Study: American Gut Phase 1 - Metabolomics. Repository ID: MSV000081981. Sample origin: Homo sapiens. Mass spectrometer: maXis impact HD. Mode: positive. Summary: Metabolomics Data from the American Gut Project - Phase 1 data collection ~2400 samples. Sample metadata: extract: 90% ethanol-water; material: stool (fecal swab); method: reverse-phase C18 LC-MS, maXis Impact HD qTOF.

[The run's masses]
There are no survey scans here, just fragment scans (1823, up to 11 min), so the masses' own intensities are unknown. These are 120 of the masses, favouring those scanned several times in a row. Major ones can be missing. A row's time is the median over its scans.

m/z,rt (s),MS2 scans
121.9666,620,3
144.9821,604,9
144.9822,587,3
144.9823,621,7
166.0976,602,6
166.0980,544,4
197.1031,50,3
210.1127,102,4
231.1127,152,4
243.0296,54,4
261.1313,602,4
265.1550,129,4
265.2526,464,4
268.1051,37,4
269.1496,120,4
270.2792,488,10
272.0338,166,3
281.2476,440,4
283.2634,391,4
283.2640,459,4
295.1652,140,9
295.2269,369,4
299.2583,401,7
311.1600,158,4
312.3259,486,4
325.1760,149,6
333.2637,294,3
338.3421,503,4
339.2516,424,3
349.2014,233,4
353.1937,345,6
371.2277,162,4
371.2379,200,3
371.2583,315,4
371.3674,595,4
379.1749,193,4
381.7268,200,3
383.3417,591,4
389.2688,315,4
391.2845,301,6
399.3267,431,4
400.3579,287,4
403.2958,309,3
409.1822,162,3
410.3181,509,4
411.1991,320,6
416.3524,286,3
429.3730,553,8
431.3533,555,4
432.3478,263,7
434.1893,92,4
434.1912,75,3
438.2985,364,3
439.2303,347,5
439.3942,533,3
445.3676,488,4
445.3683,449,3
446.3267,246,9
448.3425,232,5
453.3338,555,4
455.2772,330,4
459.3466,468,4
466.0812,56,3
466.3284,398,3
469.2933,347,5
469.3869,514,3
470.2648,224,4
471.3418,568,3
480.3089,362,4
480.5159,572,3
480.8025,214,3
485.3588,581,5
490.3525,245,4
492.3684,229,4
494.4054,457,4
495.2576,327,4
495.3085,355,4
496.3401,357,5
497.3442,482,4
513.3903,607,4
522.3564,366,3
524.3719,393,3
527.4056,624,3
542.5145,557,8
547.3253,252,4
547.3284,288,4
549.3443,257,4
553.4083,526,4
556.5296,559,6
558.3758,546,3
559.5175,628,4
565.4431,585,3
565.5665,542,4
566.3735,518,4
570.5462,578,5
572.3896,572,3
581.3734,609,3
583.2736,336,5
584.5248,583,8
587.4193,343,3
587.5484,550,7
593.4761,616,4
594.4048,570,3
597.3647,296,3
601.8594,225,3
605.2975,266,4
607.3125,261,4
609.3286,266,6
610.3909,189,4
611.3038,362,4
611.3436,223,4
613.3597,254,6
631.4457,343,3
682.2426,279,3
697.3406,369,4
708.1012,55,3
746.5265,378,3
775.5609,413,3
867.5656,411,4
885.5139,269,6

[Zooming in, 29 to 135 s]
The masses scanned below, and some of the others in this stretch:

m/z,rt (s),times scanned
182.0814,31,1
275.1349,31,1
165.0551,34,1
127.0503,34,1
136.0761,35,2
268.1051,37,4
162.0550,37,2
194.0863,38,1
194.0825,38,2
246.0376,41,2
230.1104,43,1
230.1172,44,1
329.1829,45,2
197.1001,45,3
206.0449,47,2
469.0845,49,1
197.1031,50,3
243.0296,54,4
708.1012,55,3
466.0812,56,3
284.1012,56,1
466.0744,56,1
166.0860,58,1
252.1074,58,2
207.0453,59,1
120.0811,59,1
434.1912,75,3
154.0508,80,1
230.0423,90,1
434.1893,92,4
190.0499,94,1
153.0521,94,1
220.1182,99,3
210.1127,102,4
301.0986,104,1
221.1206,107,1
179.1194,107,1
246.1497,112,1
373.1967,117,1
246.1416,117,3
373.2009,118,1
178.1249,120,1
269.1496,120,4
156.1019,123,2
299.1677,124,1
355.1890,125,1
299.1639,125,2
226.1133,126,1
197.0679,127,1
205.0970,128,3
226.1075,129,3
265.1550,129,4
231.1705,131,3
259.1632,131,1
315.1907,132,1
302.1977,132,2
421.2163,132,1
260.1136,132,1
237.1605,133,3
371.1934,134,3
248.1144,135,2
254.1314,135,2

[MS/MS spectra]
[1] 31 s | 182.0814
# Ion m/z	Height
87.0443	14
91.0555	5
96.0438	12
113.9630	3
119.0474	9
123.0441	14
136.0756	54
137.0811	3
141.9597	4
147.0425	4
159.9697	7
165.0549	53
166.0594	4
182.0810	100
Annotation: Best structure, with high confidence: Tyrosine, NC(Cc1ccc(O)cc1)C(=O)O (C9H11NO3, [M+H]+). This scan alone may not settle the call.
Candidates for C9H11NO3 [M+H]+, with the chance of each: Tyrosine, NC(Cc1ccc(O)cc1)C(=O)O (91%); something else (9%)
Peak assignments: m/z 182.0810 C9H12NO3+ (precursor); m/z 165.0549 C9H9O3+ (loss of NH3); m/z 136.0756 C8H10NO+ tyrosine immonium; m/z 123.0441 C7H7O2+ (loss of C2H5NO); m/z 96.0438 C5H6NO+ (loss of C4H6O2); m/z 87.0443 C4H7O2+ (loss of C5H5NO)

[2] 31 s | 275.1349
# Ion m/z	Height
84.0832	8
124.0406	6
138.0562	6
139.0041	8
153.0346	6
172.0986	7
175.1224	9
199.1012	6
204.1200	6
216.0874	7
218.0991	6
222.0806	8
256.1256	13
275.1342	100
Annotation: Unknown.

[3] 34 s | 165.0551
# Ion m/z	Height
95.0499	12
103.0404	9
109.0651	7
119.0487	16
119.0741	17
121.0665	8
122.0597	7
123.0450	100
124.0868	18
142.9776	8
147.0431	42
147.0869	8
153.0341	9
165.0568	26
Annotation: Appears at about the same time as scan 1, and the two masses fit one molecule, C9H11NO3, as [M+H]+ there and [M+H-NH3]+ here. The ion is then C9H9O3+.
Peak assignments: m/z 123.0450 C7H7O2+ (loss of C2H2O); m/z 119.0487 C8H7O+ (loss of CH2O2); m/z 109.0651 C7H9O+ (loss of C2O2); m/z 95.0499 C6H7O+ (loss of C3H2O2)

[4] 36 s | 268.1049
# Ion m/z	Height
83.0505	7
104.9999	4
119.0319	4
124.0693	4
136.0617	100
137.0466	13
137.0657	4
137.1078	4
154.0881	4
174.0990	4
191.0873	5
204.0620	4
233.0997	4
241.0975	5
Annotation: Ion C10H14N5O4+, likely [M+H]+ of C10H13N5O4; structure open. Class: Purine nucleosides.
Candidates for C10H13N5O4 [M+H]+, with the chance of each: Adenosine, Nc1ncnc2c1ncn2C1OC(CO)C(O)C1O (19%); something else (81%)
Peak assignments: m/z 137.0466 C5H5N4O+; m/z 136.0617 C5H6N5+

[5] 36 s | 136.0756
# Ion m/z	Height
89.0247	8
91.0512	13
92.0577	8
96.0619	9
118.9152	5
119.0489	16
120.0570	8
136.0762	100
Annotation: Composition C8H10NO+; not identified further.

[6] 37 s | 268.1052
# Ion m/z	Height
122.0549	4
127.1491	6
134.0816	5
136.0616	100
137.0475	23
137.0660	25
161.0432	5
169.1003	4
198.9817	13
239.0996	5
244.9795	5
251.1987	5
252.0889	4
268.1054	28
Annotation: Ion C10H14N5O4+, likely [M+H]+ of C10H13N5O4; structure open. This scan alone may not settle the call.
Candidates for C10H13N5O4 [M+H]+, with the chance of each: Adenosine, Nc1ncnc2c1ncn2C1OC(CO)C(O)C1O (24%); 2-(hydroxymethyl)-5-(2-imino-1H-purin-9-yl)oxolane-3,4-diol, N=c1nc2c(c[nH]1)ncn2C1OC(CO)C(O)C1O (3%); something else (73%)
Peak assignments: m/z 268.1054 C10H14N5O4+ (precursor); m/z 137.0475 C7H7NO2+•; m/z 136.0616 C5H6N5+

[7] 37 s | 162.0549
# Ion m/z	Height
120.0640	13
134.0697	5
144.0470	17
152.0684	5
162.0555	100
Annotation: Best ion formula, uncertain: C9H8NO2+.

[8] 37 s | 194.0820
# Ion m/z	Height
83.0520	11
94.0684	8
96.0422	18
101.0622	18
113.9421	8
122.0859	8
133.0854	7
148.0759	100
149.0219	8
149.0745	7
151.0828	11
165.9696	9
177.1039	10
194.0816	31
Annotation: Composition C10H12NO3+; not identified further. May be an in-source fragment.
Peak assignments: m/z 194.0816 C10H12NO3+ (precursor); m/z 148.0759 C9H10NO+ (loss of CH2O2)

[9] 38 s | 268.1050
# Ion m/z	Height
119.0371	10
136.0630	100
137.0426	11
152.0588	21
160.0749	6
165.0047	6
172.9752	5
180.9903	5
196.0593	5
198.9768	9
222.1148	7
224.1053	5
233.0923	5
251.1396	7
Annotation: Ion C10H14N5O4+, likely [M+H]+ of C10H13N5O4; structure open. This scan alone may not settle the call.
Candidates for C10H13N5O4 [M+H]+, with the chance of each: Adenosine, Nc1ncnc2c1ncn2C1OC(CO)C(O)C1O (27%); 2-(hydroxymethyl)-5-(2-imino-1H-purin-9-yl)oxolane-3,4-diol, N=c1nc2c(c[nH]1)ncn2C1OC(CO)C(O)C1O (3%); something else (70%)
Peak assignments: m/z 152.0588 C7H8N2O2+•; m/z 136.0630 C7H8N2O+•

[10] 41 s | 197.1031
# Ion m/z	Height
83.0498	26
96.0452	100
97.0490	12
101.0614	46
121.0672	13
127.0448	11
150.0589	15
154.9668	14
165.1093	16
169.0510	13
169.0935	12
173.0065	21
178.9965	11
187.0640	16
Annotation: Best ion formula, uncertain: C8H13N4O2+. Another ion of the same compound would help confirm this.

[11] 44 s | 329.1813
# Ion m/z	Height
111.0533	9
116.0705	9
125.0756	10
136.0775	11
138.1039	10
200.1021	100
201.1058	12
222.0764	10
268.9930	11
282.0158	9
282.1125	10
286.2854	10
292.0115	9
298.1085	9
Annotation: Low-mass fragments fit 116.0705 C5H10NO2+.

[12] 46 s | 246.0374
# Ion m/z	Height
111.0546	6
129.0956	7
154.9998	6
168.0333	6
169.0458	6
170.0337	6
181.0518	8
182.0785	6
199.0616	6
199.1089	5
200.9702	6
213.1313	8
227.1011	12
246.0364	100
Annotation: Composition C10H9NNaO5+; not identified further. Another ion of the same compound would help confirm this.

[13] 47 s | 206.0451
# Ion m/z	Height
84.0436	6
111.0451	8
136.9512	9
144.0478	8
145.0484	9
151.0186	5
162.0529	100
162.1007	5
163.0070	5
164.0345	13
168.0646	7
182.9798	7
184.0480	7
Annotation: Best ion formula, uncertain: C10H8NO4+. This scan alone may not settle the call.

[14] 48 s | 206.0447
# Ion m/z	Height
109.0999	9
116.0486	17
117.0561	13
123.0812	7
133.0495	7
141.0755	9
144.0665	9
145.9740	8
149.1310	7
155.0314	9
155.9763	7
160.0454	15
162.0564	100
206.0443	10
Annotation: Composition C10H8NO4+; not identified further. Another ion of the same compound would help confirm this.

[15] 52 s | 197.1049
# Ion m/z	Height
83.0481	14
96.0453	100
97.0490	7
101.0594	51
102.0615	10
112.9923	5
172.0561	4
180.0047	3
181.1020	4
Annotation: Best ion formula, uncertain: C8H18KN2O+. Another ion of the same compound would help confirm this.

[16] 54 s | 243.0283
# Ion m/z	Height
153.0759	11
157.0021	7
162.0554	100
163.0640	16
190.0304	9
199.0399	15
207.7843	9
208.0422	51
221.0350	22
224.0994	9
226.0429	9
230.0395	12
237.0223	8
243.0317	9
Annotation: Unassigned.

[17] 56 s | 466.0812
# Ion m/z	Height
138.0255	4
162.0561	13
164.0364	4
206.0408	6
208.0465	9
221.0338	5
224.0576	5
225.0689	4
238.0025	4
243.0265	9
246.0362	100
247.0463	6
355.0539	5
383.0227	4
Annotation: No confident match or formula.

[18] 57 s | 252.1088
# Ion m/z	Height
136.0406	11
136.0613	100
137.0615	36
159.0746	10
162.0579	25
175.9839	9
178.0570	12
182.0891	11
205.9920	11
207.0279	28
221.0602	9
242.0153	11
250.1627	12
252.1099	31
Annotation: Best ion formula, uncertain: C10H14N5O3+.

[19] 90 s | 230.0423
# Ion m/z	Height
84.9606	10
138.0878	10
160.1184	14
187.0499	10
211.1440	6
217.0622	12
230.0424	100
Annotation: Composition C10H9NNaO4+; not identified further. Another ion of the same compound would help confirm this.

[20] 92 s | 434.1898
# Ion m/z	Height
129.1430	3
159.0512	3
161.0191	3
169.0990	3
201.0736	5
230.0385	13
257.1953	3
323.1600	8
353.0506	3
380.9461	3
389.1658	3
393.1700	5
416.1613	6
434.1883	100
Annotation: No confident match or formula.

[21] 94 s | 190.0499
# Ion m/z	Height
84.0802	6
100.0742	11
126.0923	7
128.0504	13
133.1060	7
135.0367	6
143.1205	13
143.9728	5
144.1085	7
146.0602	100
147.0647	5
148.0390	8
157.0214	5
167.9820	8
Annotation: Ion C10H8NO3+, likely [M+H]+ of C10H7NO3; structure open.
Peak assignments: m/z 148.0390 C8H6NO2+ (loss of C2H2O); m/z 146.0602 C9H8NO+ (loss of CO2); m/z 128.0504 C9H6N+ (loss of CH2O3)

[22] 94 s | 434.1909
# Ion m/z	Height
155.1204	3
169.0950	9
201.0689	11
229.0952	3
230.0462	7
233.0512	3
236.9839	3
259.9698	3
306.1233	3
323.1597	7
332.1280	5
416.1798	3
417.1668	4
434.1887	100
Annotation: Losses from the precursor: H2O to 416.1798.

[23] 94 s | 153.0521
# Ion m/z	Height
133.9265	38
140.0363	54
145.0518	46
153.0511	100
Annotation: Best ion formula, uncertain: C6H10NaO3+.

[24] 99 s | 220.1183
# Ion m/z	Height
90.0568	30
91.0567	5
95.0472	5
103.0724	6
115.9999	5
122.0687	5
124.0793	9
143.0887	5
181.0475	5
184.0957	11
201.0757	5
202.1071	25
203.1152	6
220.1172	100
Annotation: Composition C9H18NO5+; not identified further. This scan alone may not settle the call.

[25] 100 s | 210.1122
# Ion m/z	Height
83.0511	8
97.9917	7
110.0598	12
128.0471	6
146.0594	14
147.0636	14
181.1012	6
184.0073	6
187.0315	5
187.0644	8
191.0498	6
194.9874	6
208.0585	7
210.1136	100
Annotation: Best ion formula, uncertain: C11H16NO3+. This scan alone may not settle the call.

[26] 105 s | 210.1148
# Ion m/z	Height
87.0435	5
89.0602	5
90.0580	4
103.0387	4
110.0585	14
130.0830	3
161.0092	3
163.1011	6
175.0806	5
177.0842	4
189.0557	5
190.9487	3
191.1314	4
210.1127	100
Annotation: Low-mass fragments fit 89.0602 C4H9O2+. Commonly read as 89.0602 (polyethylene glycol unit), though other structures fit.

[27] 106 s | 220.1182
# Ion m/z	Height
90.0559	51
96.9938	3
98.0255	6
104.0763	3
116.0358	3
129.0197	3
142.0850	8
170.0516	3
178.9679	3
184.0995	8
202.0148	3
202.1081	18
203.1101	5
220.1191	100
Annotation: [M+H]+ of C9H17NO5, probably pantothenic acid, CC(C)(CO)C(O)C(=O)NCCC(=O)O. This scan alone may not settle the call.
Candidates for C9H17NO5 [M+H]+, with the chance of each: pantothenic acid, CC(C)(CO)C(O)C(=O)NCCC(=O)O (86%); something else (14%)
Peak assignments: m/z 220.1191 C9H18NO5+ (precursor); m/z 202.1081 C9H16NO4+ (loss of H2O); m/z 90.0559 C3H8NO2+

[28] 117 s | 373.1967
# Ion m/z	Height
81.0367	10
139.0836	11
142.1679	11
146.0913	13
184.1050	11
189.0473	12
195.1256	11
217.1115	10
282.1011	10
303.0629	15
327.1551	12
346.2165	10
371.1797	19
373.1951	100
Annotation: Best ion formula, uncertain: C17H29N2O7+. Another ion of the same compound would help confirm this.

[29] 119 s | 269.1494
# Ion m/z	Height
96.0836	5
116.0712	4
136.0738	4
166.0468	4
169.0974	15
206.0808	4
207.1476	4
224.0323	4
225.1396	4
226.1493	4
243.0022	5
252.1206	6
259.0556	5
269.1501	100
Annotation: Best ion formula, uncertain: C13H21N2O4+.

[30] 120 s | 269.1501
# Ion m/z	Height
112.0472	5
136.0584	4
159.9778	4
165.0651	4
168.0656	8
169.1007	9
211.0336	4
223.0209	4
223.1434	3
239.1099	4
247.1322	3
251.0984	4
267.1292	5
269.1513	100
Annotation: Low-mass fragments fit 168.0656 C8H10NO3+.

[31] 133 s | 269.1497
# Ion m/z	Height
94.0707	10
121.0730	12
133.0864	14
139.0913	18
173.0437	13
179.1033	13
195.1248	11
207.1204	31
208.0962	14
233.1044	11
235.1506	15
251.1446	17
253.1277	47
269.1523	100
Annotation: Low-mass fragments fit 133.0864 C6H13O3+. Commonly read as 133.0864 (polyethylene glycol unit), though other structures fit.

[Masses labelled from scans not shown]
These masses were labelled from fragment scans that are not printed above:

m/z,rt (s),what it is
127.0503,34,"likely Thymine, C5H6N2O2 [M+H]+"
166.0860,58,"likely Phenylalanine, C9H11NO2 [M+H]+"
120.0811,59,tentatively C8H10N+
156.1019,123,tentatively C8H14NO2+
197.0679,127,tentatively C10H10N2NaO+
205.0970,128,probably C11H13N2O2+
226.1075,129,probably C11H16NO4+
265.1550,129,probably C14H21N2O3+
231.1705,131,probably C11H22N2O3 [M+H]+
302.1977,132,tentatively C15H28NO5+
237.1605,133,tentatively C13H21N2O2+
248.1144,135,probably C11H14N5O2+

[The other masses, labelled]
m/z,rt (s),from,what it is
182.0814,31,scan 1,"likely Tyrosine, C9H11NO3 [M+H]+"
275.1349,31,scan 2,no label
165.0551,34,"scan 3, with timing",probably [M+H-NH3]+ of the molecule that gives 182.0814 (likely Tyrosine)
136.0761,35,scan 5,probably C8H10NO+
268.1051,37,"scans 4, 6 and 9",probably C10H13N5O4 [M+H]+
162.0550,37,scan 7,tentatively C9H8NO2+
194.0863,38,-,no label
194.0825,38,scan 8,probably C10H12NO3+
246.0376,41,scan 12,probably C10H9NNaO5+
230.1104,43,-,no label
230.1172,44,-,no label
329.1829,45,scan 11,no label
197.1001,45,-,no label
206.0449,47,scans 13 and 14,tentatively C10H8NO4+
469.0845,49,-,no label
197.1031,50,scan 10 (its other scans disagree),tentatively C8H13N4O2+
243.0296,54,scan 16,no label
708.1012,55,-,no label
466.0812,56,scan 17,no label
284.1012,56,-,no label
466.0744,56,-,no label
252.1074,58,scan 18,tentatively C10H14N5O3+
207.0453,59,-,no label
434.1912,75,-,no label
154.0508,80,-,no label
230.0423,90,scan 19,probably C10H9NNaO4+
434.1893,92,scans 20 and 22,no label
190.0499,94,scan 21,probably C10H7NO3 [M+H]+
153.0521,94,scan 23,tentatively C6H10NaO3+
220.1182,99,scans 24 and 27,"likely pantothenic acid, C9H17NO5 [M+H]+"
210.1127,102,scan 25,tentatively C11H16NO3+
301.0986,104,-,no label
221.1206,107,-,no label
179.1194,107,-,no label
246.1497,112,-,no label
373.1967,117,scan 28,tentatively C17H29N2O7+
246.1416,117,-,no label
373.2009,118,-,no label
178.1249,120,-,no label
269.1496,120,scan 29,tentatively C13H21N2O4+
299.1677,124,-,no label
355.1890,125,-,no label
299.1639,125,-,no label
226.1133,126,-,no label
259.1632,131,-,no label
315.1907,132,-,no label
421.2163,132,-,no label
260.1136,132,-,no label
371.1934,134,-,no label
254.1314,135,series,"likely an ethoxylated polymer, one of a series with steps of C2H4O"

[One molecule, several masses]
- At 31 s, 2 masses probably come from one molecule, likely Tyrosine (C9H11NO3): 182.0814 [M+H]+ and 165.0551 [M+H-NH3]+.